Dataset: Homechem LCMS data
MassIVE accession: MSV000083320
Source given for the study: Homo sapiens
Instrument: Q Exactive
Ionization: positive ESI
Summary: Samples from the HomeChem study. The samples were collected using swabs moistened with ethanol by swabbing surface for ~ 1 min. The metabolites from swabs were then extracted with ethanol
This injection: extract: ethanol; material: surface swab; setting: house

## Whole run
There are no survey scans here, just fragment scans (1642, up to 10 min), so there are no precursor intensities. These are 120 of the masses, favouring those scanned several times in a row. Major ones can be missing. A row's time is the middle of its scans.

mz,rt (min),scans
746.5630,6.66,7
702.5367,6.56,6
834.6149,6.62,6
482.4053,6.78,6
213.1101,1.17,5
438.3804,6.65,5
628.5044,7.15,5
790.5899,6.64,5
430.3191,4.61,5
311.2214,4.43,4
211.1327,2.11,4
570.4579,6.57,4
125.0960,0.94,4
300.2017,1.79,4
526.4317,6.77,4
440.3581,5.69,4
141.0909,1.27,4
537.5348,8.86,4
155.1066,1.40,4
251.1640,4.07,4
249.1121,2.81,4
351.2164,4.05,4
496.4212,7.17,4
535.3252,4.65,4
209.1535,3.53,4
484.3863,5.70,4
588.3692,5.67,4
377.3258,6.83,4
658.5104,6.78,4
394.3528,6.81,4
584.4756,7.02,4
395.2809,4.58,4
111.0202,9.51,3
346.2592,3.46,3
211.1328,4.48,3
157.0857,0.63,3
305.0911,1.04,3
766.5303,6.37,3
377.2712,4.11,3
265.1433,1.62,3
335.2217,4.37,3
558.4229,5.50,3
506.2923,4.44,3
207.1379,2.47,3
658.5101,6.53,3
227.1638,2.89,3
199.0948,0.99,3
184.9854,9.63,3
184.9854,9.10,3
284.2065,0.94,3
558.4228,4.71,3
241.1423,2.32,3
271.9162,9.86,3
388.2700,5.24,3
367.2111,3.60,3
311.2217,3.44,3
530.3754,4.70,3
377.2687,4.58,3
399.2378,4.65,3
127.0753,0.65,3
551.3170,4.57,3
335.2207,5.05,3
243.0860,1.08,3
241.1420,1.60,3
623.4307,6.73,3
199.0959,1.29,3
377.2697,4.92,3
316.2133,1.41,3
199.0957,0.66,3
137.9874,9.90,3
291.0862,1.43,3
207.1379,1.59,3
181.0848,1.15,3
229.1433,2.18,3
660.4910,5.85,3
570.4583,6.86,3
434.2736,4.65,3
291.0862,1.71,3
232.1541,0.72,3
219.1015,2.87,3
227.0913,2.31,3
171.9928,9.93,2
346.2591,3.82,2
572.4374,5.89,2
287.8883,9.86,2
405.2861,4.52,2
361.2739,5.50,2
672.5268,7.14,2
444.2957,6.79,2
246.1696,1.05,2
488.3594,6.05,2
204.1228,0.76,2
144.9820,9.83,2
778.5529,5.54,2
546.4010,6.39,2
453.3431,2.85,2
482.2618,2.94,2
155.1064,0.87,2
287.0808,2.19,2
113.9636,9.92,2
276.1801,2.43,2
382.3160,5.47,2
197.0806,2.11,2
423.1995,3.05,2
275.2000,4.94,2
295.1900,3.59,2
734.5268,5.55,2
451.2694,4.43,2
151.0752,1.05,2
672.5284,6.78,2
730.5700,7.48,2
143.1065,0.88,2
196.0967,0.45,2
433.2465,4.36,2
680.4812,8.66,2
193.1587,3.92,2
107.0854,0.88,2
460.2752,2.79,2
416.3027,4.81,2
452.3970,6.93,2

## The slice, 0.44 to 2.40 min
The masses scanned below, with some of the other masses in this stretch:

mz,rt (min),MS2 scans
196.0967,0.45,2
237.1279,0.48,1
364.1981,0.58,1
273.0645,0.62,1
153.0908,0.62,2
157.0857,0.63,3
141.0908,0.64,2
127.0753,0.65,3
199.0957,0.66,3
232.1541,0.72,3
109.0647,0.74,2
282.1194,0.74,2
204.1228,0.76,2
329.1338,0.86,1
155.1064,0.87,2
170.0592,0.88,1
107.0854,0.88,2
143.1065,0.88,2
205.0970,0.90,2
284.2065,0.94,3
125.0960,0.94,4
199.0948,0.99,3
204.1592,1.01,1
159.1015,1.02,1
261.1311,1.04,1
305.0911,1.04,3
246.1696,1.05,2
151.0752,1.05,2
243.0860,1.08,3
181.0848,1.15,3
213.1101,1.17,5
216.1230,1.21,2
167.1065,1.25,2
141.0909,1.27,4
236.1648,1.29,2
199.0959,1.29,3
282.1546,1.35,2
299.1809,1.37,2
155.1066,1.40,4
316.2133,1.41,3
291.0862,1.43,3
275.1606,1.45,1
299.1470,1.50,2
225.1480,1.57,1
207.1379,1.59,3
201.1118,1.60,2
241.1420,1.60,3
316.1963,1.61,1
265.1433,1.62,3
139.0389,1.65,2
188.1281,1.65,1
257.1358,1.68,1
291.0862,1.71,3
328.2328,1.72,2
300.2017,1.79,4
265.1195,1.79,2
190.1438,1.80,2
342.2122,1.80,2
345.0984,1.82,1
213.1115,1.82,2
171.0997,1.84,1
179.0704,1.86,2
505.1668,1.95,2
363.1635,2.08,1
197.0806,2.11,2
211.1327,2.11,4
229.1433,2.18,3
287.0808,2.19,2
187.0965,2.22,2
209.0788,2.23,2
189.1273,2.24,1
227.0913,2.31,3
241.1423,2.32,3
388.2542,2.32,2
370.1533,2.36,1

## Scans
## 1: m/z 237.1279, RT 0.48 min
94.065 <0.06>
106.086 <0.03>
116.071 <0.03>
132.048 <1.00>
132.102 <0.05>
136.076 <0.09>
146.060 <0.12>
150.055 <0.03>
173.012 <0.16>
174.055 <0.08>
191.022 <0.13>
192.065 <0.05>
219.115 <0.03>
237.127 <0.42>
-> Fragments with one fitting formula: 132.102 C6H14NO2+.

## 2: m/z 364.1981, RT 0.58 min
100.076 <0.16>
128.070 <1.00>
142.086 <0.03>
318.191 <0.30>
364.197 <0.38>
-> Fragments with one fitting formula: 128.070 C6H10NO2+, 100.076 C5H10NO+. Ranked ion formulas (unconfirmed): C17H34NO3S2+, score 0.09.

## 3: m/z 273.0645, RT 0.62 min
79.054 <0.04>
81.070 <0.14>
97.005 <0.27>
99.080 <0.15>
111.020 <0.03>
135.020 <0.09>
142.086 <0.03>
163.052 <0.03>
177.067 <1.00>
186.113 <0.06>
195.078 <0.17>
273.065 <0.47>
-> Fragments with one fitting formula: 99.080 C6H11O+, 81.070 C6H9+. Ranked ion formulas (unconfirmed): C8H19O6P2+, score 0.45.

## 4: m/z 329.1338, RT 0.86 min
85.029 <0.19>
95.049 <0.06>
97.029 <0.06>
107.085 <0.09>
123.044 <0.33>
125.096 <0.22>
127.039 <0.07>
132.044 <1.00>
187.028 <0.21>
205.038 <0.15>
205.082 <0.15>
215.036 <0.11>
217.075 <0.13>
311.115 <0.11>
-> [M+NH4]+ of C14H17NO7; a weak lead is Dhurrin, N#CC(OC1OC(CO)C(O)C(O)C1O)c1ccc(O)cc1 or something close to it.
Peak assignments: 85.029 = C4H5O2+ | 95.049 = C6H7O+ | 97.029 = C5H5O2+ | 107.085 = C8H11+ | 123.044 = C7H7O2+ | 125.096 = C8H13O+ | 127.039 = C6H7O3+ | 132.044 = C8H6NO+ loss of C6H15NO6 | 205.082 = C7H13N2O5+ loss of C7H8O2

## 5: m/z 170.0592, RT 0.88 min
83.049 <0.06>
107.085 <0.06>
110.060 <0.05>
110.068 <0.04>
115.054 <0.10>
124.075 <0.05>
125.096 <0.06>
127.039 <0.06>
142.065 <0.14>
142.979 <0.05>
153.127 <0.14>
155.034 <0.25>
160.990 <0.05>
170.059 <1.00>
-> Mass differences fit CO to 142.065. Fragments with one fitting formula: 142.065 C10H8N+, 115.054 C9H7+, 107.085 C8H11+.

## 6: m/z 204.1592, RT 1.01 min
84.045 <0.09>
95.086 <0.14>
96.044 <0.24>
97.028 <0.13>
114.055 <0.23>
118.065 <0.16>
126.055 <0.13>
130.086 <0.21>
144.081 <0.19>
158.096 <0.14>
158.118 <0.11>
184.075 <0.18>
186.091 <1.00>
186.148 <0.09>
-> Ion formula probably C10H22NO3+.

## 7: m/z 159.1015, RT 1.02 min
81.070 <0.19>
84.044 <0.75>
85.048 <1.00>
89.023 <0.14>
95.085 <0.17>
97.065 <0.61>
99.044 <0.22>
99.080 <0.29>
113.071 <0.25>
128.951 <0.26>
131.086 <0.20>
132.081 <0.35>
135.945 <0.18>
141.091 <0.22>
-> Ion formula probably C8H15O3+. Much of the strong signal is not assigned to this ion.

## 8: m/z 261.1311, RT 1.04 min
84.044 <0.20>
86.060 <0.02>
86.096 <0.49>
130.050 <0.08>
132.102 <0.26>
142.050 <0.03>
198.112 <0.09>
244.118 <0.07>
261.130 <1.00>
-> Fragments with one fitting formula: 132.102 C6H14NO2+, 86.096 C5H12N+, 84.044 C4H6NO+. Commonly read as 86.096 (leucine or isoleucine immonium), 84.044 (glutamate or glutamine fragment), though other structures fit.

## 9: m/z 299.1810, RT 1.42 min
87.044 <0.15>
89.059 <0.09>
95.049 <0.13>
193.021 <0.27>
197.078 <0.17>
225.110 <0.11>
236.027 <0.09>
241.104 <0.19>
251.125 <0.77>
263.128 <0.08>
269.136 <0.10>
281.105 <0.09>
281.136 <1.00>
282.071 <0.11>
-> The ion is C11H27N2O7+. This ion alone may not settle the call.

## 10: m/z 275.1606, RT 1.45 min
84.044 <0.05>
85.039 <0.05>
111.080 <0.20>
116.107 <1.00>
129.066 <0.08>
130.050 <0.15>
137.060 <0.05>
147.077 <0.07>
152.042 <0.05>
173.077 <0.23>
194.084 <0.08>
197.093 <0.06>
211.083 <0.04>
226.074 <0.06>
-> Ion formula probably C12H23N2O5+. A better scan would help confirm this.
Peak assignments: 84.044 = C4H6NO+ loss of C8H17NO4 | 85.039 = C3H5N2O+ loss of C9H18O4 | 111.080 = C7H11O+ loss of C5H12N2O4 | 116.107 = C6H14NO+ loss of C6H9NO4 | 129.066 = C5H9N2O2+ loss of C7H14O3 | 130.050 = C5H8NO3+ loss of C7H15NO2 | 137.060 = C8H9O2+ | 147.077 = C5H11N2O3+ loss of C7H12O2

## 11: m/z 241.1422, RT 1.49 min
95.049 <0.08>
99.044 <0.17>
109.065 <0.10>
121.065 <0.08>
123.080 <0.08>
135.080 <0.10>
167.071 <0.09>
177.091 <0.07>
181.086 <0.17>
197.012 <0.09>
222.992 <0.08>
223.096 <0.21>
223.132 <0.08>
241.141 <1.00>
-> Mass differences fit H2O to 223.132. Fragments with one fitting formula: 167.071 C9H11O3+, 135.080 C9H11O+, 123.080 C8H11O+, 121.065 C8H9O+, 109.065 C7H9O+, 99.044 C5H7O2+, 95.049 C6H7O+.

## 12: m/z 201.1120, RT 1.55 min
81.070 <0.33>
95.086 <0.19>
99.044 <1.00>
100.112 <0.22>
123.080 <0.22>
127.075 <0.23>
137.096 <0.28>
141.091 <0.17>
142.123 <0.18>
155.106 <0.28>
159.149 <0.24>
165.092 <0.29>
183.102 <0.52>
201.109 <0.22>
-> Ion C10H17O4+, likely [M+H]+ of C10H16O4; structure open.
Candidates for C10H16O4 [M+H]+, with the chance of each: 6,9-dioxo-decanoic acid, CC(=O)CCC(=O)CCCCC(=O)O: 30% | other: 70%
Peak assignments: 81.070 = C6H9+ loss of C4H8O4 | 95.086 = C7H11+ loss of C3H6O4 | 99.044 = C5H7O2+ loss of C5H10O2 | 123.080 = C8H11O+ loss of C2H6O3 | 127.075 = C7H11O2+ loss of C3H6O2 | 137.096 = C9H13O+ loss of CH2O2 + H2O | 141.091 = C8H13O2+ loss of C2H4O2 | 155.106 = C9H15O2+ loss of CH2O2 | 165.092 = C10H13O2+ loss of 2 H2O | 183.102 = C10H15O3+ loss of H2O

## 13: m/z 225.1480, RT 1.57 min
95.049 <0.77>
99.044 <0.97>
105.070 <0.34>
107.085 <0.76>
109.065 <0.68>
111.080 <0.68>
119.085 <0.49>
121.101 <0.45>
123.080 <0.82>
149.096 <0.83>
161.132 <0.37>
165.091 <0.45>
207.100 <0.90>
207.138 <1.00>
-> Ion C13H21O3+, likely [M+H]+ of C13H20O3; structure open.
Peak assignments: 95.049 = C6H7O+ loss of C7H14O2 | 99.044 = C5H7O2+ loss of C8H14O | 105.070 = C8H9+ loss of C5H12O3 | 107.085 = C8H11+ loss of C5H10O3 | 109.065 = C7H9O+ loss of C6H12O2 | 111.080 = C7H11O+ loss of C6H10O2 | 119.085 = C9H11+ loss of C4H10O3 | 121.101 = C9H13+ loss of C4H8O3 | 123.080 = C8H11O+ loss of C5H10O2 | 149.096 = C10H13O+ loss of C3H8O2 | 161.132 = C12H17+ loss of CH2O2 + H2O | 165.091 = C10H13O2+ loss of C3H8O | 207.138 = C13H19O2+ loss of H2O

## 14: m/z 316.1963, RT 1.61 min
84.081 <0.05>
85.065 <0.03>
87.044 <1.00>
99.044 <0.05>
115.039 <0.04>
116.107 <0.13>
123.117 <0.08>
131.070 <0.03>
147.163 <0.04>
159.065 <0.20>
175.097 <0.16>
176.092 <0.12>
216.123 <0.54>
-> Fragments with one fitting formula: 116.107 C6H14NO+, 99.044 C5H7O2+, 87.044 C4H7O2+, 84.081 C5H10N+.

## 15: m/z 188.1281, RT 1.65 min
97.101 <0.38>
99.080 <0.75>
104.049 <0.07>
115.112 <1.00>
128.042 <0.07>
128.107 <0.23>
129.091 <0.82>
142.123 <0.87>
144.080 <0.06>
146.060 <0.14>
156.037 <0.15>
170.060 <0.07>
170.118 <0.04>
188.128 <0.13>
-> Tentatively 2-amino-4-oxononanoic acid, CCCCCC(=O)CC(N)C(=O)O (C9H17NO3, [M+H]+). Likely class: Carboxylic acids and derivatives.
Candidates for C9H17NO3 [M+H]+, with the chance of each: 2-amino-4-oxononanoic acid, CCCCCC(=O)CC(N)C(=O)O: 52% | other: 48%
Peak assignments: 97.101 = C7H13+ loss of C2H5NO3 | 99.080 = C6H11O+ loss of C3H7NO2 | 104.049 = C7H6N+ | 115.112 = C7H15O+ loss of C2H3NO2 | 128.107 = C7H14NO+ loss of C2H4O2 | 129.091 = C7H13O2+ loss of C2H5NO | 142.123 = C8H16NO+ loss of CH2O2 | 188.128 = C9H18NO3+ precursor

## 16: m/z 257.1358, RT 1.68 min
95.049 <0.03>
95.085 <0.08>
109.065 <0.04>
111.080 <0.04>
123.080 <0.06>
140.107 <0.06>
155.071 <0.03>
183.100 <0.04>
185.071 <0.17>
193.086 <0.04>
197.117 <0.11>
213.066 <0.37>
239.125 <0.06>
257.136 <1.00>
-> Ion formula probably C11H22NaO5+. A better scan would help confirm this.

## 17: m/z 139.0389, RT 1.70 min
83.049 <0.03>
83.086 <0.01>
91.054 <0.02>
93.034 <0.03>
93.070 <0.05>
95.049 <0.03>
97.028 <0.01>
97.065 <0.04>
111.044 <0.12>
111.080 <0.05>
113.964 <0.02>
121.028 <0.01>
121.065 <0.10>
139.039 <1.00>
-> The ion is C7H7O3+.

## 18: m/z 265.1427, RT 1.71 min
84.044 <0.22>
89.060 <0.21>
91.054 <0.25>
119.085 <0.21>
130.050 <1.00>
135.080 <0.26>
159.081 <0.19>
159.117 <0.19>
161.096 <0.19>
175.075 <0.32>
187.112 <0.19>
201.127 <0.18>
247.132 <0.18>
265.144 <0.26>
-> Ion C15H21O4+, likely [M+H]+ of C15H20O4; structure open.
Peak assignments: 91.054 = C7H7+ loss of C8H14O4 | 119.085 = C9H11+ loss of C6H10O4 | 135.080 = C9H11O+ loss of C6H10O3 | 159.081 = C11H11O+ loss of C4H10O3 | 159.117 = C12H15+ loss of C3H6O4 | 161.096 = C11H13O+ loss of C4H8O3 | 175.075 = C11H11O2+ loss of C4H10O2 | 187.112 = C13H15O+ loss of C2H6O3 | 201.127 = C14H17O+ loss of CH2O2 + H2O | 247.132 = C15H19O3+ loss of H2O | 265.144 = C15H21O4+ precursor

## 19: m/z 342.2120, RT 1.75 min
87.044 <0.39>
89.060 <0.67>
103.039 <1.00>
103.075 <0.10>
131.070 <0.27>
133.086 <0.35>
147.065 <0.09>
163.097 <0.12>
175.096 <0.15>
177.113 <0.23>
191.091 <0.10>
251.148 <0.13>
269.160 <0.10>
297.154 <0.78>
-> [M+NH4]+ of C14H28O8; a weak lead is CCOC(=O)COCCOCCOCCOCCOCCO or something close to it.
Candidates for C14H28O8 [M+NH4]+, with the chance of each: CCOC(=O)COCCOCCOCCOCCOCCO: 42% | other: 58%
Peak assignments: 87.044 = C4H7O2+ | 89.060 = C4H9O2+ | 103.039 = C4H7O3+ | 103.075 = C5H11O2+ | 131.070 = C6H11O3+ | 133.086 = C6H13O3+ | 147.065 = C6H11O4+ | 163.097 = C7H15O4+ loss of C7H17NO4 | 175.096 = C8H15O4+ | 177.113 = C8H17O4+ loss of C6H15NO4 | 251.148 = C11H23O6+ loss of C3H9NO2 | 269.160 = C11H25O7+ loss of C3H7NO | 297.154 = C12H25O8+ loss of C2H7N

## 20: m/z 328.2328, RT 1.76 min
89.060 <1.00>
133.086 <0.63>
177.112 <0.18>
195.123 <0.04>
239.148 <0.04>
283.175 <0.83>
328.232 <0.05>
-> Tentatively CCOCCOCCOCCOCCOCCOCCO (C14H30O7, [M+NH4]+). Likely class: Organooxygen compounds.
Candidates for C14H30O7 [M+NH4]+, with the chance of each: CCOCCOCCOCCOCCOCCOCCO: 63% | other: 37%
Peak assignments: 89.060 = C4H9O2+ | 133.086 = C6H13O3+ | 177.112 = C8H17O4+ | 239.148 = C10H23O6+ loss of C4H11NO | 283.175 = C12H27O7+ loss of C2H7N | 328.232 = C14H34NO7+ precursor

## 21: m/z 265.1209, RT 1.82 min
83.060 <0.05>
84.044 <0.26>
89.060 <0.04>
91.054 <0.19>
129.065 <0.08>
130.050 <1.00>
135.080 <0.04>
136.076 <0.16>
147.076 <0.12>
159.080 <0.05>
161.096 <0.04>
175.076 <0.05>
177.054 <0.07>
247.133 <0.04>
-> Ranked ion formulas (unconfirmed): C10H21N2O4S+, score 0.71. If right, neutral C10H20N2O4S, [M+H]+. Assuming C10H21N2O4S+: fragment formulas: 147.076 C5H11N2O3+, 136.076 C8H10NO+, 135.080 C9H11O+, 130.050 C5H8NO3+, 129.065 C5H9N2O2+, 91.054 C7H7+, 84.044 C4H6NO+, 83.060 C4H7N2+.

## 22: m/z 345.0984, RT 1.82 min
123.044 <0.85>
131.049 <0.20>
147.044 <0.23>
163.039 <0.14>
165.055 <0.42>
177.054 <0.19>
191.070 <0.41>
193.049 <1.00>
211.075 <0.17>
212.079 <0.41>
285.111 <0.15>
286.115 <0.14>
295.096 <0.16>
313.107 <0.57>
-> Ion C18H17O7+, likely [M+H]+ of C18H16O7; structure open.
Peak assignments: 123.044 = C7H7O2+ | 131.049 = C9H7O+ | 147.044 = C9H7O2+ loss of C9H10O5 | 163.039 = C9H7O3+ loss of C9H10O4 | 165.055 = C9H9O3+ loss of C9H8O4 | 177.054 = C10H9O3+ loss of C8H8O4 | 191.070 = C11H11O3+ loss of C7H6O4 | 193.049 = C10H9O4+ loss of C8H8O3 | 211.075 = C14H11O2+ loss of C4H6O5

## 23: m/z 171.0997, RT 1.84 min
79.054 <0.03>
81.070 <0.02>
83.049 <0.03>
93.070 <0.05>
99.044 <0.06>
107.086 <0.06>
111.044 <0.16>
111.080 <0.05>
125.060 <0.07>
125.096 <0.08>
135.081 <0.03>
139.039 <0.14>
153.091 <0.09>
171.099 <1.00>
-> Fragments with one fitting formula: 125.096 C8H13O+, 125.060 C7H9O2+, 111.080 C7H11O+, 111.044 C6H7O2+, 99.044 C5H7O2+, 93.070 C7H9+, 79.054 C6H7+.

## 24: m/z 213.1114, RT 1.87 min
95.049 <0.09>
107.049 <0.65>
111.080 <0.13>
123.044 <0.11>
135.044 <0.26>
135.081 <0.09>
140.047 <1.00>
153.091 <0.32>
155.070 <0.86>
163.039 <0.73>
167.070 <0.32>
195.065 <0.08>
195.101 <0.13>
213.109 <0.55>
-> Mass differences fit H2O to 195.101, C2H6O to 167.070, C2H4O2 to 153.091. Fragments with one fitting formula: 155.070 C8H11O3+, 135.081 C9H11O+, 123.044 C7H7O2+, 111.080 C7H11O+, 107.049 C7H7O+, 95.049 C6H7O+.

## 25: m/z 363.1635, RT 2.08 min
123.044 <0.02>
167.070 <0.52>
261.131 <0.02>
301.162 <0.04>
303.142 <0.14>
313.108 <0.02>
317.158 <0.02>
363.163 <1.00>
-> Mass differences fit C2H4O2 to 303.142. Ranked ion formulas (unconfirmed): C20H27O4S+, score 0.11.

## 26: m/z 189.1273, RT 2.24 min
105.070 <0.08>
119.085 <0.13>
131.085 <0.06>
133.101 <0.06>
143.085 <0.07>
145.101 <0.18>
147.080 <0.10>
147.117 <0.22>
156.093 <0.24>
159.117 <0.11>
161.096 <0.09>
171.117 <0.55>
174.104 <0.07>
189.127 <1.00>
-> Mass differences fit H2O to 171.117, CH2O to 159.117, C2H2O to 147.117, C3H6 to 147.080. Fragments with one fitting formula: 171.117 C13H15+, 159.117 C12H15+, 147.117 C11H15+, 145.101 C11H13+, 143.085 C11H11+, 133.101 C10H13+, 131.085 C10H11+, 119.085 C9H11+, 105.070 C8H9+.

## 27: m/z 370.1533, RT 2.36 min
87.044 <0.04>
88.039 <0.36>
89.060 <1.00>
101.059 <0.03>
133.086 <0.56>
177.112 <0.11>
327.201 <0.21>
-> Fragments with one fitting formula: 133.086 C6H13O3+, 89.060 C4H9O2+, 88.039 C3H6NO2+. Commonly read as 133.086 (polyethylene glycol unit), 89.060 (polyethylene glycol unit), though other structures fit. Ranked ion formulas (unconfirmed): C14H28NO8S+, score 0.40.

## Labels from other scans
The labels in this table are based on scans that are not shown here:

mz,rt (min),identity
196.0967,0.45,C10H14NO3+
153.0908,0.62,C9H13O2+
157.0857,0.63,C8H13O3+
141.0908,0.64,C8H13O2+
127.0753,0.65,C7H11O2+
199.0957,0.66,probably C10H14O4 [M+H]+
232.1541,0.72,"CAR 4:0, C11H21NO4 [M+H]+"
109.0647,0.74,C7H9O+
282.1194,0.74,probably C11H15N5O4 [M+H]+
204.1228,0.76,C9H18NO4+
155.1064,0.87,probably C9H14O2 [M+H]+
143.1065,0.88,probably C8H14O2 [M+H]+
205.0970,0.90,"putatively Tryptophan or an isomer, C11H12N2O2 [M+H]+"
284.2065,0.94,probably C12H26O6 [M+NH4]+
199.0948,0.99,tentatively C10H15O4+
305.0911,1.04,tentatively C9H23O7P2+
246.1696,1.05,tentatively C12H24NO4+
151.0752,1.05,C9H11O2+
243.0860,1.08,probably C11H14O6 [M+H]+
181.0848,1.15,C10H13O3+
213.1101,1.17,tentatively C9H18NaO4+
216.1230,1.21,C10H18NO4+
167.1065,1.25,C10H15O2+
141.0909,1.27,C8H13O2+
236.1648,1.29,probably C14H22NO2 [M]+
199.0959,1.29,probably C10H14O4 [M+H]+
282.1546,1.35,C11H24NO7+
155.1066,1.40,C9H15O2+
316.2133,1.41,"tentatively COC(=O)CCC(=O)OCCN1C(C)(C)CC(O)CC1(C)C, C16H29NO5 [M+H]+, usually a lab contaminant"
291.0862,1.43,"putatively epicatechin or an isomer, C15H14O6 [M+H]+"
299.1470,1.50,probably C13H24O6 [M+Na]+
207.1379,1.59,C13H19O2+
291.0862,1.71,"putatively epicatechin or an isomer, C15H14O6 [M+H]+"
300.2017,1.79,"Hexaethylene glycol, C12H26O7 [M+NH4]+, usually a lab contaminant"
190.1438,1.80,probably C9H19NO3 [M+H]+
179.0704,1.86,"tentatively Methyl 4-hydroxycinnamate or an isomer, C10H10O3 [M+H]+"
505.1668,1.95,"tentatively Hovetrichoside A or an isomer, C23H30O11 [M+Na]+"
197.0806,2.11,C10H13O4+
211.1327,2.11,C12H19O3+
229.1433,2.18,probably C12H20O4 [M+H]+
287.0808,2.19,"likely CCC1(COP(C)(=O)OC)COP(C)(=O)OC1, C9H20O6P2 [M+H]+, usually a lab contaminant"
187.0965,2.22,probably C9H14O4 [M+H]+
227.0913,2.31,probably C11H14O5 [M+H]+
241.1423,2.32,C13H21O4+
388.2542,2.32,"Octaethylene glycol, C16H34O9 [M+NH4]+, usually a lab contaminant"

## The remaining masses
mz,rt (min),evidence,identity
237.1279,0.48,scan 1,no label
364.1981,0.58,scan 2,no label
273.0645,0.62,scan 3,no label
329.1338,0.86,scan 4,"tentatively Dhurrin or an isomer, C14H17NO7 [M+NH4]+"
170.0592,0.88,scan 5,no label
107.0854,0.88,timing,probably [M+H-2H2O]+ of the molecule that gives 143.1065 (C8H14O2)
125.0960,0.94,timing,probably [M+H-H2O]+ of the molecule that gives 143.1065 (C8H14O2)
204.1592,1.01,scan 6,tentatively C10H22NO3+
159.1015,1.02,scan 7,tentatively C8H15O3+ (the spectrum may be mixed)
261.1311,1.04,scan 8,no label
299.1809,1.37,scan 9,probably C11H27N2O7+
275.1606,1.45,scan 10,tentatively C12H23N2O5+
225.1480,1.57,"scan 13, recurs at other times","probably C13H20O3 [M+H]+ (perhaps background, or a peak's tail)"
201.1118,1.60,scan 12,probably C10H16O4 [M+H]+
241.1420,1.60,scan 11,no label
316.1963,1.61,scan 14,no label
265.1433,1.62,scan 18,probably C15H20O4 [M+H]+
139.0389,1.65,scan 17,probably C7H7O3+
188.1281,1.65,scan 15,"tentatively 2-amino-4-oxononanoic acid, C9H17NO3 [M+H]+"
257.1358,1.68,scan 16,tentatively C11H22NaO5+
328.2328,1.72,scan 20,"tentatively CCOCCOCCOCCOCCOCCOCCO, C14H30O7 [M+NH4]+, usually a lab contaminant"
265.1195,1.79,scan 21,no label
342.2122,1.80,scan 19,"tentatively CCOC(=O)COCCOCCOCCOCCOCCO or an isomer, C14H28O8 [M+NH4]+, usually a lab contaminant"
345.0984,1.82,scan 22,probably C18H16O7 [M+H]+
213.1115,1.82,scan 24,no label
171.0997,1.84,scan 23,no label
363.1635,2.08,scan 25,no label
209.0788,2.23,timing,probably [M+Na]+ of the molecule that gives 187.0965 (C9H14O4)
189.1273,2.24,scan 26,no label
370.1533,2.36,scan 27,no label

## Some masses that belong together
- At 0.88 min, 3 masses probably come from one molecule, C8H14O2: 143.1065 [M+H]+, 125.0960 [M+H-H2O]+ and 107.0854 [M+H-2H2O]+.
- At 2.22 min, 2 masses probably come from one molecule, C9H14O4: 187.0965 [M+H]+ and 209.0788 [M+Na]+.